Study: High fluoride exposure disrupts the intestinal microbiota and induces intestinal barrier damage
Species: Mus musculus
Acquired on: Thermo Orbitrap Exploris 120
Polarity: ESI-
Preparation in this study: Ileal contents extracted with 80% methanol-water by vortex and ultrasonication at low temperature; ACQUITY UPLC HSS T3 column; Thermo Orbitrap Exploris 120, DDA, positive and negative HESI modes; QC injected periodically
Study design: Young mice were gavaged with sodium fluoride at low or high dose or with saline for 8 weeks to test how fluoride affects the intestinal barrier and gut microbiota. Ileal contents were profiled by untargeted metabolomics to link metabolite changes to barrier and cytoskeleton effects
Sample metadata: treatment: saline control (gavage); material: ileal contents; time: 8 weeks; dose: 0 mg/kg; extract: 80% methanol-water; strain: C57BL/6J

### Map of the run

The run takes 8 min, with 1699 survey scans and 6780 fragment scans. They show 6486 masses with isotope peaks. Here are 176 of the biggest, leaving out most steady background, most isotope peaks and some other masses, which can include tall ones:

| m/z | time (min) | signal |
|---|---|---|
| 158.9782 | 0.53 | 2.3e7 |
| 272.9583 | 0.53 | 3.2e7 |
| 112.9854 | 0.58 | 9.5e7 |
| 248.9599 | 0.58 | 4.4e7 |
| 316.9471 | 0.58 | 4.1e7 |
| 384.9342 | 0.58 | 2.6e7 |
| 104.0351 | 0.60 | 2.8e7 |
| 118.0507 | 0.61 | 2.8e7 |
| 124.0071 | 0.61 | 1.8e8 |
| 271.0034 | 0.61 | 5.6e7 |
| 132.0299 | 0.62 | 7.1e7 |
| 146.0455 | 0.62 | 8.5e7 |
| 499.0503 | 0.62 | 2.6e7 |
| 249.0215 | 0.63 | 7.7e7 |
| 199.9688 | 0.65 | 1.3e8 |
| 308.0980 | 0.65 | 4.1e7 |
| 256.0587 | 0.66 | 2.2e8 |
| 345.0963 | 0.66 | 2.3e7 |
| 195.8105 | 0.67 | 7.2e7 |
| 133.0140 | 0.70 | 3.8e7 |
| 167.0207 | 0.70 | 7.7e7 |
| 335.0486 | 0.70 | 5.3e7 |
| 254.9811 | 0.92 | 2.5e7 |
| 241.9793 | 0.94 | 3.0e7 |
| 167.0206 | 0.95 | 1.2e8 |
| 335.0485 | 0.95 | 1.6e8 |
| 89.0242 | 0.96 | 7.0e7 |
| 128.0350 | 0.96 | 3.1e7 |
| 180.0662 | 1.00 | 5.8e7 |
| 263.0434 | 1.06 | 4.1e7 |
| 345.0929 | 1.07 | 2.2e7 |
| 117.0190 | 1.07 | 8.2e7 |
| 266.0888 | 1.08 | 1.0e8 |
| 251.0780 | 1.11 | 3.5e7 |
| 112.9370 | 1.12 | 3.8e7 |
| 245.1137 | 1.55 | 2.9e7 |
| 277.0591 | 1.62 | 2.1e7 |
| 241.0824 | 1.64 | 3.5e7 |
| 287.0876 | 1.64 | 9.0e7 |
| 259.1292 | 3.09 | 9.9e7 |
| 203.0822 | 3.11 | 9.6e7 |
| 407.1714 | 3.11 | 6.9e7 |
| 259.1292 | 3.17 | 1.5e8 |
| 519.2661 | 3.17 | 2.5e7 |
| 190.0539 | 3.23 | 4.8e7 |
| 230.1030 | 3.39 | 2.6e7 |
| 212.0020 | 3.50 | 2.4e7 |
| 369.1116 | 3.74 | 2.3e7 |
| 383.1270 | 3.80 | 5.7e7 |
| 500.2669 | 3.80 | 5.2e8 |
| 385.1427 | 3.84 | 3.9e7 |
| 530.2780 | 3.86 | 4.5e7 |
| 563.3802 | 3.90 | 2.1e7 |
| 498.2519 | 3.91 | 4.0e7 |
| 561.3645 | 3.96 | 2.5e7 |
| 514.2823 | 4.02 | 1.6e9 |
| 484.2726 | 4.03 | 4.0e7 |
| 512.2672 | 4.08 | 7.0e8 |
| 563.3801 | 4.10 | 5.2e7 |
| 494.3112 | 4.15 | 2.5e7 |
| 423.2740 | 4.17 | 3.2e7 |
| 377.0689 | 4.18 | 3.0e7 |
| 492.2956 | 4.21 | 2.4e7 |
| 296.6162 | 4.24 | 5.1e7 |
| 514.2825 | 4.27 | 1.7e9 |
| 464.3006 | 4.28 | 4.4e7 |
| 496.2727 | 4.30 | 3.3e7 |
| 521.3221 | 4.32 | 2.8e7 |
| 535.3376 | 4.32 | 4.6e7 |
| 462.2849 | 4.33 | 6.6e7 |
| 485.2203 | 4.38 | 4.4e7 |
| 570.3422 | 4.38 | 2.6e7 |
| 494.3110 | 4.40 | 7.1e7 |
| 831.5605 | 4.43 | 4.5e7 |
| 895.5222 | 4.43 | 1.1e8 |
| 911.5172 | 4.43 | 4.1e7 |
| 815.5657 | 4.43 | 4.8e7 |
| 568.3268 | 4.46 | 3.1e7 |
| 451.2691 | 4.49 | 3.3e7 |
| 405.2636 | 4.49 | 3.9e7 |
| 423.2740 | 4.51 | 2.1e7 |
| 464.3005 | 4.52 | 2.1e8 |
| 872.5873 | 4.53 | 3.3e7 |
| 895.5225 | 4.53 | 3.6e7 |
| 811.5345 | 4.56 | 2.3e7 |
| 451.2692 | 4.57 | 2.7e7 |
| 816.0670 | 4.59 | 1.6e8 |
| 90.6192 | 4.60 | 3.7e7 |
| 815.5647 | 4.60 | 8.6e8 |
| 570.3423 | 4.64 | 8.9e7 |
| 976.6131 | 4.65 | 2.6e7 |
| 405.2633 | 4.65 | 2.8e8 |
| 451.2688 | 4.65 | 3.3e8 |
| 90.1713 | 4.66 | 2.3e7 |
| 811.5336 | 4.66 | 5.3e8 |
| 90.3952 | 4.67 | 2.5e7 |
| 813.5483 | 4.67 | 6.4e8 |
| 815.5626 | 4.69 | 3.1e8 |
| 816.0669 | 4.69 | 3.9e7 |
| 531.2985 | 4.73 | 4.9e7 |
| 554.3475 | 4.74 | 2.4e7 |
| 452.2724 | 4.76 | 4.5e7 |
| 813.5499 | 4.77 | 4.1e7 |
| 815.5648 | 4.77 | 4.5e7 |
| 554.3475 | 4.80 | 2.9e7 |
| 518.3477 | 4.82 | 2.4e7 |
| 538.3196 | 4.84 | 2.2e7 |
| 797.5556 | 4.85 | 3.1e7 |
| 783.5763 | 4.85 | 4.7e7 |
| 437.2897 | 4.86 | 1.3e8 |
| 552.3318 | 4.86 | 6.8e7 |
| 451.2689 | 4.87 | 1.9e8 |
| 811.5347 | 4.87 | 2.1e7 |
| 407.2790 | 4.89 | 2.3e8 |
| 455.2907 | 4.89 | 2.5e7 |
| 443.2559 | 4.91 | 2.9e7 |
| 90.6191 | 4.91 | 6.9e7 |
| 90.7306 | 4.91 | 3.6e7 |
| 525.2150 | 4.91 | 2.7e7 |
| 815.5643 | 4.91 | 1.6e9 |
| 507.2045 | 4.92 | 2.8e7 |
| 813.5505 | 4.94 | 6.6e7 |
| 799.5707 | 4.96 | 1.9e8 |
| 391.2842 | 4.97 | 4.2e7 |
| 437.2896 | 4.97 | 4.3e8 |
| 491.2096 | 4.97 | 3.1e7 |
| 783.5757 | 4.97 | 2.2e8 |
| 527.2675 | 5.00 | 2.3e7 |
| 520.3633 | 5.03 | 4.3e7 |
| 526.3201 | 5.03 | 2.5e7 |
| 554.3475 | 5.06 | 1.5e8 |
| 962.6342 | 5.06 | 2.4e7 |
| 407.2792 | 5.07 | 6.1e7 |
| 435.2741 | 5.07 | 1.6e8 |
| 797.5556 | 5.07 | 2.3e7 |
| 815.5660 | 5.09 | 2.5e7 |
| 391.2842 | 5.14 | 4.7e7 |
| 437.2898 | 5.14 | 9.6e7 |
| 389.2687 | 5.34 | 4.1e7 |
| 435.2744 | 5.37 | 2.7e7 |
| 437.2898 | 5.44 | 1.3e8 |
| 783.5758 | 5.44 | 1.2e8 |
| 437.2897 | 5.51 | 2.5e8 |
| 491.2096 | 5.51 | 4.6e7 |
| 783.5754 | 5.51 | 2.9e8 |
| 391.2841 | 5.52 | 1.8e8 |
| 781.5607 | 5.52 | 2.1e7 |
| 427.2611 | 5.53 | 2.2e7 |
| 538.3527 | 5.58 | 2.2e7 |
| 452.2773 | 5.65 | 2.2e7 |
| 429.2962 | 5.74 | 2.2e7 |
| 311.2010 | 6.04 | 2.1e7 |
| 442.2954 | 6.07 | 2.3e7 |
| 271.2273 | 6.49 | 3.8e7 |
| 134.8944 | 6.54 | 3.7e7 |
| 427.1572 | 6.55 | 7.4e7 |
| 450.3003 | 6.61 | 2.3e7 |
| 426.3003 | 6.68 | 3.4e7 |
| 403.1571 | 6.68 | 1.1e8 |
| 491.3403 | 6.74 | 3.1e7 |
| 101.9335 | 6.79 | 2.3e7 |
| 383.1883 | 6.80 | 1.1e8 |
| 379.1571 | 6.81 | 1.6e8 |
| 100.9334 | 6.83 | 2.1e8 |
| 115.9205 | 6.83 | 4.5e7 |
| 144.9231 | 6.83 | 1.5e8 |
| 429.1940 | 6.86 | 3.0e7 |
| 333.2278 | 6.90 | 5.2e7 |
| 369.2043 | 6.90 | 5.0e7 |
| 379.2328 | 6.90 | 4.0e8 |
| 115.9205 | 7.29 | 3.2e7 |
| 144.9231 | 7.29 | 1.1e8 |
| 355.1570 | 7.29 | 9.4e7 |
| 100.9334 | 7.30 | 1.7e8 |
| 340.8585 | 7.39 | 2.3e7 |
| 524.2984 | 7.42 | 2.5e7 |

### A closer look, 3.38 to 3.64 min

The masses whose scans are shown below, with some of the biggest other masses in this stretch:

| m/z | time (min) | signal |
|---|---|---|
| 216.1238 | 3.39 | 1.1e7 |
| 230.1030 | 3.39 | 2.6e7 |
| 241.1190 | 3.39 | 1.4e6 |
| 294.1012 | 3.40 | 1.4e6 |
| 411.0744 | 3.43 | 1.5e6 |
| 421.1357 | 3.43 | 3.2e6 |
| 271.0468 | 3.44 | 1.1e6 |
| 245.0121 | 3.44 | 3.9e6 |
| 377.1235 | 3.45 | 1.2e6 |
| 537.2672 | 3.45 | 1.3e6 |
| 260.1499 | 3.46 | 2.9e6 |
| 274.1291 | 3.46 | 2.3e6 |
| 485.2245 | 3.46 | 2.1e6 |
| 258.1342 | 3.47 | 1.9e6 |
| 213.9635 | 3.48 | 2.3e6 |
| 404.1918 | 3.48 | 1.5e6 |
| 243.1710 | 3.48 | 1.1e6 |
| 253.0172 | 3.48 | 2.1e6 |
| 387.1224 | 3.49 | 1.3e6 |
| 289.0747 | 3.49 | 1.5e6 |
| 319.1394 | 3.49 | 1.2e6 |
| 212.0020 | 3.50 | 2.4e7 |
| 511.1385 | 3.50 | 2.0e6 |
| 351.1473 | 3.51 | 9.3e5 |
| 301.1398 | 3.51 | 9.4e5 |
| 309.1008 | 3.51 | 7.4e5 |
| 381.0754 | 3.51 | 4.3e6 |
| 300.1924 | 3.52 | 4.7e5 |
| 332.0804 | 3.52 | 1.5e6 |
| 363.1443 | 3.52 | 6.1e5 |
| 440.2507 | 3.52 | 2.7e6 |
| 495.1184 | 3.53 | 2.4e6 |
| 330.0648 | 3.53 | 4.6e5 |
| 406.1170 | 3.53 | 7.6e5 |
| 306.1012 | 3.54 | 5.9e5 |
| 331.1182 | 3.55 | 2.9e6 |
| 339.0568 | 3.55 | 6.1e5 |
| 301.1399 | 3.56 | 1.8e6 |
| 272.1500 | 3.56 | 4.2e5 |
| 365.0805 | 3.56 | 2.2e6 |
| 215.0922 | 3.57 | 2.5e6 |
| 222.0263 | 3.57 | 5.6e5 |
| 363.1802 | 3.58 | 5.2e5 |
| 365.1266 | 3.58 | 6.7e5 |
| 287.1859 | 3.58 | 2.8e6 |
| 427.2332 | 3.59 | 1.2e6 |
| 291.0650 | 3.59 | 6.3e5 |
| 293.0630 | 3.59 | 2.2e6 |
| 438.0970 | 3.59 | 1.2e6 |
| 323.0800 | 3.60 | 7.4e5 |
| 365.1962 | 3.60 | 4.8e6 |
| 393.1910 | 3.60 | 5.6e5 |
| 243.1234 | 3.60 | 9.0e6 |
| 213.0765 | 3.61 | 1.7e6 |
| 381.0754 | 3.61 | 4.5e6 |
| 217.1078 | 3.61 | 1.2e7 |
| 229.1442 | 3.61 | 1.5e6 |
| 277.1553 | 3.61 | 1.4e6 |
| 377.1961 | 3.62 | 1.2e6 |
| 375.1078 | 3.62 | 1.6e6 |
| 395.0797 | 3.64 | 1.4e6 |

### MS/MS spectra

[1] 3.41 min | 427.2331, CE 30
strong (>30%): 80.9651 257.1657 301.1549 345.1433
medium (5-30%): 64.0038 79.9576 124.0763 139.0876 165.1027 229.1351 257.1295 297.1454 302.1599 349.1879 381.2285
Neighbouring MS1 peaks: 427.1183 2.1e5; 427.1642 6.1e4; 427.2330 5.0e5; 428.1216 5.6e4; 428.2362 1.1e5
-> Precursor loses CH2O2 to 381.2285.

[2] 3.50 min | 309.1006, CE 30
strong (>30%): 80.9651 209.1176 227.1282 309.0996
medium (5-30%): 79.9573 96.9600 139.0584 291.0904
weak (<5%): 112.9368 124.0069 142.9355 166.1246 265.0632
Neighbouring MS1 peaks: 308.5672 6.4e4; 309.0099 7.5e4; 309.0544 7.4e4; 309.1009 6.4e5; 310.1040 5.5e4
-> The ion is C12H21O7S-.
Annotated peaks: 80.9651 = HO3S-; 96.9600 = HO4S-; 139.0584 = C8H11S- (C4H10O7 lost); 209.1176 = C12H17O3-; 227.1282 = C12H19O4- (H2O3S lost); 291.0904 = C12H19O6S- (H2O lost); 309.0996 = C12H21O7S- precursor

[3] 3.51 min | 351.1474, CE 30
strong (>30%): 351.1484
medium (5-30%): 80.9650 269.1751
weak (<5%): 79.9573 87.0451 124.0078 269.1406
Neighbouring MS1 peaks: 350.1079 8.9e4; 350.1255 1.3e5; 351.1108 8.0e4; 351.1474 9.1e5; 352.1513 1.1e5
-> Tentative formulas, best first: C15H27O7S- 0.19.

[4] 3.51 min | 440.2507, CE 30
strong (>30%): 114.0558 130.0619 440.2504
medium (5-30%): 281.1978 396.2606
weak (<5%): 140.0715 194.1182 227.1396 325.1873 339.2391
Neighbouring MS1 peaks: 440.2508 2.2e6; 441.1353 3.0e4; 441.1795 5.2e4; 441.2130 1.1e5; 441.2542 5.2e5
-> Likely formula C20H35N5O6 ([M-H]-, ion C20H34N5O6-).
Annotated peaks: 114.0558 = C5H8NO2-; 130.0619 = C4H8N3O2-; 140.0715 = C7H10NO2-; 194.1182 = C11H16NO2-; 227.1396 = C11H19N2O3-; 281.1978 = C14H25N4O2- (C6H9NO4 lost); 325.1873 = C15H25N4O4- (C5H9NO2 lost); 396.2606 = C19H34N5O4- (CO2 lost); 440.2504 = C20H34N5O6- precursor

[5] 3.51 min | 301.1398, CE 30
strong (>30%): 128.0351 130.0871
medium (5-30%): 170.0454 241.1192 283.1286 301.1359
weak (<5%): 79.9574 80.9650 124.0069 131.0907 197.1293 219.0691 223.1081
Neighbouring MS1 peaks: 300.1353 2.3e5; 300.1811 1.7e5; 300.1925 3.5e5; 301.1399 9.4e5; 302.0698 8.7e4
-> The ion is C13H21N2O6-. Likely class: Carboxylic acids and derivatives.
Annotated peaks: 128.0351 = C5H6NO3- (C8H15NO3 lost); 130.0871 = C6H12NO2- (C7H9NO4 lost); 170.0454 = C7H8NO4- (C6H13NO2 lost); 197.1293 = C10H17N2O2- (C3H4O4 lost); 241.1192 = C11H17N2O4- (C2H4O2 lost); 283.1286 = C13H19N2O5- (H2O lost)

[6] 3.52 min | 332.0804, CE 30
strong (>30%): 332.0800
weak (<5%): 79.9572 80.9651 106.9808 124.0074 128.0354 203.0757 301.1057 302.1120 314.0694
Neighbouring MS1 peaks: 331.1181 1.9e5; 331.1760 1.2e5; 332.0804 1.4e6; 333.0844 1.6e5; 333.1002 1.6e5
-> Likely formula C13H19NO7S ([M-H]-, ion C13H18NO7S-).
Annotated peaks: 80.9651 = HO3S-; 106.9808 = C2H3O3S-; 124.0074 = C2H6NO3S-; 128.0354 = C5H6NO3-; 314.0694 = C13H16NO6S- (H2O lost); 332.0800 = C13H18NO7S- precursor

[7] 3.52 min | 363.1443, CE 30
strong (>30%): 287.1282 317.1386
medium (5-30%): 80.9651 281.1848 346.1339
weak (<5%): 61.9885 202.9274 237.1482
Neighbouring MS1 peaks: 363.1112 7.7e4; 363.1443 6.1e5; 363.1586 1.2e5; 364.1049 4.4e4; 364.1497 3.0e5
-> Precursor loses CH2O2 to 317.1386.

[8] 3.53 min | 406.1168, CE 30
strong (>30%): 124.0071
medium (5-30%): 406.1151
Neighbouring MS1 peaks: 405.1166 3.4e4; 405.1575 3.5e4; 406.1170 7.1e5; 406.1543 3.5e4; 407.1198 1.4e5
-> Best ion formula, uncertain: C16H24NO9S-.
Annotated peaks: 124.0071 = C2H6NO3S-; 406.1151 = C16H24NO9S- precursor

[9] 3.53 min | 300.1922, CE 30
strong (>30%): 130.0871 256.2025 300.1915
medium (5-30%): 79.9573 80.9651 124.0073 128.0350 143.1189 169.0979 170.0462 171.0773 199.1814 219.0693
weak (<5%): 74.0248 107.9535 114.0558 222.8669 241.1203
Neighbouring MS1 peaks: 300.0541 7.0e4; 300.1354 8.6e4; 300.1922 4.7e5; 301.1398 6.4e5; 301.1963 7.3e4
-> The ion is C14H26N3O4-.
Annotated peaks: 114.0558 = C5H8NO2- (C9H18N2O2 lost); 128.0350 = C5H6NO3- (C9H20N2O lost); 130.0871 = C6H12NO2- (C8H14N2O2 lost); 143.1189 = C7H15N2O- (C7H11NO3 lost); 169.0979 = C8H13N2O2- (C6H13NO2 lost); 170.0462 = C7H8NO4- (C7H18N2 lost); 171.0773 = C7H11N2O3- (C7H15NO lost); 199.1814 = C11H23N2O- (C3H3NO3 lost); 256.2025 = C13H26N3O2- (CO2 lost); 300.1915 = C14H26N3O4- precursor

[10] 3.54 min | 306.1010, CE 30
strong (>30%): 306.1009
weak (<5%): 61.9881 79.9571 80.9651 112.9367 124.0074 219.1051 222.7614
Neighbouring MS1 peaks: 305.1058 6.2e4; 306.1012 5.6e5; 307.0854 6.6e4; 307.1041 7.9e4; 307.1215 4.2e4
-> The ion is C12H20NO6S-.
Annotated peaks: 80.9651 = HO3S-; 124.0074 = C2H6NO3S- (C10H14O3 lost); 219.1051 = C10H19O3S- (C2HNO3 lost); 306.1009 = C12H20NO6S- precursor

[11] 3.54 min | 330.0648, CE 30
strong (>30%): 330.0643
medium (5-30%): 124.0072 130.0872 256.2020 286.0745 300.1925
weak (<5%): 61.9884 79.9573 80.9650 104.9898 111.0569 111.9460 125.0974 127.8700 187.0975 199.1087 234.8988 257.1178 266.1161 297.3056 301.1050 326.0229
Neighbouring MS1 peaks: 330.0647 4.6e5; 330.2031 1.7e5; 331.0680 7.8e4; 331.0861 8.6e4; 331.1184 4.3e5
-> Precursor loses CO2 to 286.0745.

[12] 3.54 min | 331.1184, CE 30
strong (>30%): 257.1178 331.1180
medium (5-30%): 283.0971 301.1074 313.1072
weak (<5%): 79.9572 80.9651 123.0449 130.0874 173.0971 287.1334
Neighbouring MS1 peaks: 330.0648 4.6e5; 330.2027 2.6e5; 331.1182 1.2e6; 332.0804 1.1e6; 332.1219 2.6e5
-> Likely formula C18H20O6 ([M-H]-, ion C18H19O6-).
Annotated peaks: 173.0971 = C12H13O- (C6H6O5 lost); 257.1178 = C16H17O3- (C2H2O3 lost); 283.0971 = C17H15O4- (CH4O2 lost); 301.1074 = C17H17O5- (CH2O lost); 313.1072 = C18H17O5- (H2O lost); 331.1180 = C18H19O6- precursor

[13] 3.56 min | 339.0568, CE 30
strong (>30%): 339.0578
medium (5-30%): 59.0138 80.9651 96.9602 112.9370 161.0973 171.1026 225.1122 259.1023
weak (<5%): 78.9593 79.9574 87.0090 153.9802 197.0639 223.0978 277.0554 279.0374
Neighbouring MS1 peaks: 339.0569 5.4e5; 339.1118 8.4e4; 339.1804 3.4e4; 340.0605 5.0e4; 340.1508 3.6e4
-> Not annotated.

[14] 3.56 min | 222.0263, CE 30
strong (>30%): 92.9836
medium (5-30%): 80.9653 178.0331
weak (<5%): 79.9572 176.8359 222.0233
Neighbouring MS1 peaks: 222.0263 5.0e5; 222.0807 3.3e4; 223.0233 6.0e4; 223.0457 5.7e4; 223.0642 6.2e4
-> Precursor loses C5H7NO3 to 92.9836. Tentative formulas, best first: C7H12NO3S2- 0.57. Top candidate: [M-H]- of C7H13NO3S2. If C7H12NO3S2-: fragment formulas: 92.9836 C2H5S2-, 80.9653 HO3S-.

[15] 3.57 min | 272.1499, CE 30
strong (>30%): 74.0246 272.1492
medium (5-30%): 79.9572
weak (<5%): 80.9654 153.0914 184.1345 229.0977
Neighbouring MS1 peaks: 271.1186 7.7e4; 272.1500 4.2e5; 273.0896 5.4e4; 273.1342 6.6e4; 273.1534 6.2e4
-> Best ion formula, uncertain: C13H22NO5-.
Annotated peaks: 74.0246 = C2H4NO2- (C11H18O3 lost); 184.1345 = C10H18NO2- (C3H4O3 lost); 272.1492 = C13H22NO5- precursor

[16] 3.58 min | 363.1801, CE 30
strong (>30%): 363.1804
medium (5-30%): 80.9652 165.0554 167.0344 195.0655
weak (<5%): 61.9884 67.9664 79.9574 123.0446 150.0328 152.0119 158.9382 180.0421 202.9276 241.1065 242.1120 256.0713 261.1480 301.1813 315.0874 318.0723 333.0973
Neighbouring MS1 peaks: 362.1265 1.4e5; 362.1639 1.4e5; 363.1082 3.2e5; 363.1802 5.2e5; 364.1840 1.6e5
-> Best ion formula, uncertain: C20H27O6-.
Annotated peaks: 123.0446 = C7H7O2-; 152.0119 = C7H4O4-•; 165.0554 = C9H9O3- (C11H18O3 lost); 167.0344 = C8H7O4- (C12H20O2 lost); 195.0655 = C10H11O4- (C10H16O2 lost); 363.1804 = C20H27O6- precursor

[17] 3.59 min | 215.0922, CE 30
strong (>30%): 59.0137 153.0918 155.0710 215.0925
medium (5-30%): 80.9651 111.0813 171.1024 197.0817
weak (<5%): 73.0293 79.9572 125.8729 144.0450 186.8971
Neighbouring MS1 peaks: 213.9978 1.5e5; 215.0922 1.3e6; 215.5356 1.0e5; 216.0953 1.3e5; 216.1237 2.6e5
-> The ion is C10H15O5-.
Annotated peaks: 59.0137 = C2H3O2- (C8H12O3 lost); 73.0293 = C3H5O2- (C7H10O3 lost); 111.0813 = C7H11O- (C3H4O4 lost); 153.0918 = C9H13O2- (CH2O3 lost); 155.0710 = C8H11O3- (C2H4O2 lost); 171.1024 = C9H15O3- (CO2 lost); 197.0817 = C10H13O4- (H2O lost); 215.0925 = C10H15O5- precursor

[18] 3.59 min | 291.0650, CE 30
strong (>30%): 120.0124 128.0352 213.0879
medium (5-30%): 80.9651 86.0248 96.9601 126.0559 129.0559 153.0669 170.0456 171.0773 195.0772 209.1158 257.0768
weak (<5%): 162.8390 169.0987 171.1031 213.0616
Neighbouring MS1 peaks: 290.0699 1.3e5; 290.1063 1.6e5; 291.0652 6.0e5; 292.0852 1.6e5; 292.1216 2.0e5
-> Likely formula C10H16N2O6S ([M-H]-, ion C10H15N2O6S-). Likely class: Carboxylic acids and derivatives.
Ranked candidates for C10H16N2O6S [M-H]-: CC(=O)NC(CCC(=O)NC(CS)C(=O)O)C(=O)O (in silico) (0.22); not listed (0.78)
Annotated peaks: 80.9651 = HO3S-; 86.0248 = C3H4NO2-; 96.9601 = HO4S- (C10H14N2O2 lost); 120.0124 = C3H6NO2S- (C7H9NO4 lost); 126.0559 = C6H8NO2- (C4H7NO4S lost); 128.0352 = C5H6NO3- (C5H9NO3S lost); 129.0559 = C6H9O3- (C4H6N2O3S lost); 153.0669 = C7H9N2O2- (C3H6O4S lost); 170.0456 = C7H8NO4- (C3H7NO2S lost); 171.0773 = C7H11N2O3- (C3H4O3S lost); 171.1031 = C9H15O3- (CN2O3S lost); 195.0772 = C9H11N2O3- (CH4O3S lost); 213.0879 = C9H13N2O4- (CH2O2S lost); 257.0768 = C10H13N2O6- (H2S lost)

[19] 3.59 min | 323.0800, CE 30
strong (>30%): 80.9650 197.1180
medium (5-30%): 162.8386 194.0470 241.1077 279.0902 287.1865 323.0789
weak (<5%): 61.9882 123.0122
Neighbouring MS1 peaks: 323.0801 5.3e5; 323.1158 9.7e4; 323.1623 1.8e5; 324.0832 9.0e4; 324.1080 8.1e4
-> Likely formula C12H20O8S ([M-H]-, ion C12H19O8S-).
Annotated peaks: 80.9650 = HO3S-; 197.1180 = C11H17O3- (CH2O5S lost); 241.1077 = C12H17O5- (H2O3S lost); 279.0902 = C11H19O6S- (CO2 lost); 323.0789 = C12H19O8S- precursor

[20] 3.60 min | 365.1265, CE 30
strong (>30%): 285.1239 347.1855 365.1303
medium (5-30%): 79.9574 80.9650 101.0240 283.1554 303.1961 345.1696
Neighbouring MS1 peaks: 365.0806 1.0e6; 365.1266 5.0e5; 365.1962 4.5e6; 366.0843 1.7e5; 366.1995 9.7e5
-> Best ion formula, uncertain: C15H25O8S-. This ion alone may not settle the call. The spectrum may be mixed.

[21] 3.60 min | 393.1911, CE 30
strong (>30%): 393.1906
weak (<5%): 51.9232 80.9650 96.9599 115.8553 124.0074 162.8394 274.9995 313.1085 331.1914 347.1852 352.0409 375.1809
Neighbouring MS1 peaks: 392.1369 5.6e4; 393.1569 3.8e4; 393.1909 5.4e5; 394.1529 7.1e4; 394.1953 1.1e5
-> Best ion formula, uncertain: C21H29O7-.

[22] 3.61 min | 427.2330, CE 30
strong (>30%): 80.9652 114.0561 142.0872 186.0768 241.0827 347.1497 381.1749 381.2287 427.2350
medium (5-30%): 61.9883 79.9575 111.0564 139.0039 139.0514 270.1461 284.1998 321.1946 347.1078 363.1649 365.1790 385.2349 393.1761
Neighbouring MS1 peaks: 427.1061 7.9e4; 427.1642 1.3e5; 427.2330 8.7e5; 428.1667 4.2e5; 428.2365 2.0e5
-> Best ion formula, uncertain: C22H35O8-. This scan alone may not settle the call.

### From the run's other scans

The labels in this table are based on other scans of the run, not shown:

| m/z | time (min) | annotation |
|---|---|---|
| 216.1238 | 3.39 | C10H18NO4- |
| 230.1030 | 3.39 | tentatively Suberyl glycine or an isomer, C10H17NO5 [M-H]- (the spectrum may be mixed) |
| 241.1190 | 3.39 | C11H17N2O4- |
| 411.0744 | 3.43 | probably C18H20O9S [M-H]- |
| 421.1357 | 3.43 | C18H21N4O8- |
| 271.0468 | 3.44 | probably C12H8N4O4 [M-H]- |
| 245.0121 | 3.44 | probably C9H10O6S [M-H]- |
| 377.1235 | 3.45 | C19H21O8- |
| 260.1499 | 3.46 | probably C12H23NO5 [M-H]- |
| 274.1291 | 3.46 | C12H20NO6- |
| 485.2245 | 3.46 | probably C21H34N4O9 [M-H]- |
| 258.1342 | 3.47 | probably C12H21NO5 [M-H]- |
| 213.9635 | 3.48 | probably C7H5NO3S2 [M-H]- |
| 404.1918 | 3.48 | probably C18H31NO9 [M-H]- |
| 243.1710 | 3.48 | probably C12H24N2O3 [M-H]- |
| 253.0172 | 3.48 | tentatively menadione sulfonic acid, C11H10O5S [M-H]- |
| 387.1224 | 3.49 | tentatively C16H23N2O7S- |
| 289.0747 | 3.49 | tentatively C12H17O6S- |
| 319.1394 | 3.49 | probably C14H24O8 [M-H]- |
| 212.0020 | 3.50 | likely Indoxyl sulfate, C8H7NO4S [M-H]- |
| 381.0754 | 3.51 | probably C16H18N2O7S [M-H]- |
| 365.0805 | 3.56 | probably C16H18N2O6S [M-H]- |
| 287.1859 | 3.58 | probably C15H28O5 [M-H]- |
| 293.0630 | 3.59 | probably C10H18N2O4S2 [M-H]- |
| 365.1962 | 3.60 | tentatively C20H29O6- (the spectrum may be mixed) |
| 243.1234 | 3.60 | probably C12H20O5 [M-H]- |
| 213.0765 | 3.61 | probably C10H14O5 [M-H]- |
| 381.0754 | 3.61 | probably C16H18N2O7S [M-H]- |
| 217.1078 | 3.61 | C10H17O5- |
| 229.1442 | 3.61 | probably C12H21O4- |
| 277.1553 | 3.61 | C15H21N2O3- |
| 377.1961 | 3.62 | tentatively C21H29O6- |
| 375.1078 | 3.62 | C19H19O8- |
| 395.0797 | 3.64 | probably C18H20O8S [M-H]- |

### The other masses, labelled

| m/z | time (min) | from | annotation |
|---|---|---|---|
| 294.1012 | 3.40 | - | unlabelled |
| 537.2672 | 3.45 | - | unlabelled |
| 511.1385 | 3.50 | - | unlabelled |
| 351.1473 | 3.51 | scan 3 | unlabelled |
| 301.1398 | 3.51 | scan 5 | C13H21N2O6- |
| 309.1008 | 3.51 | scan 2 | C12H21O7S- |
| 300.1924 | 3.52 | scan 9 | C14H26N3O4- |
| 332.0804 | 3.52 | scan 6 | probably C13H19NO7S [M-H]- |
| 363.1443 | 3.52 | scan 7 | unlabelled |
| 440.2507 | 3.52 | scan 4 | probably C20H35N5O6 [M-H]- |
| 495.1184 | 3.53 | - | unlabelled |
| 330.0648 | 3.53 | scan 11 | unlabelled |
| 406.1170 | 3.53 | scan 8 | tentatively C16H24NO9S- |
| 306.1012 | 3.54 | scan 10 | C12H20NO6S- |
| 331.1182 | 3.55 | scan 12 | probably C18H20O6 [M-H]- |
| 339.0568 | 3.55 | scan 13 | unlabelled |
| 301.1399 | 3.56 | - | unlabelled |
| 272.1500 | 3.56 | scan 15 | tentatively C13H22NO5- |
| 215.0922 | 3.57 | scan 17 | C10H15O5- |
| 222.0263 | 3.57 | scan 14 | unlabelled |
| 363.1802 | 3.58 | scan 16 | tentatively C20H27O6- |
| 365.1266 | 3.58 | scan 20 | tentatively C15H25O8S- (the spectrum may be mixed) |
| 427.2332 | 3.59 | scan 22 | tentatively C22H35O8- |
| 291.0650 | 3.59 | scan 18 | probably C10H16N2O6S [M-H]- |
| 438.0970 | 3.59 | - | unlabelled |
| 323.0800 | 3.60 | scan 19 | probably C12H20O8S [M-H]- |
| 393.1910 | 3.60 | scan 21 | tentatively C21H29O7- |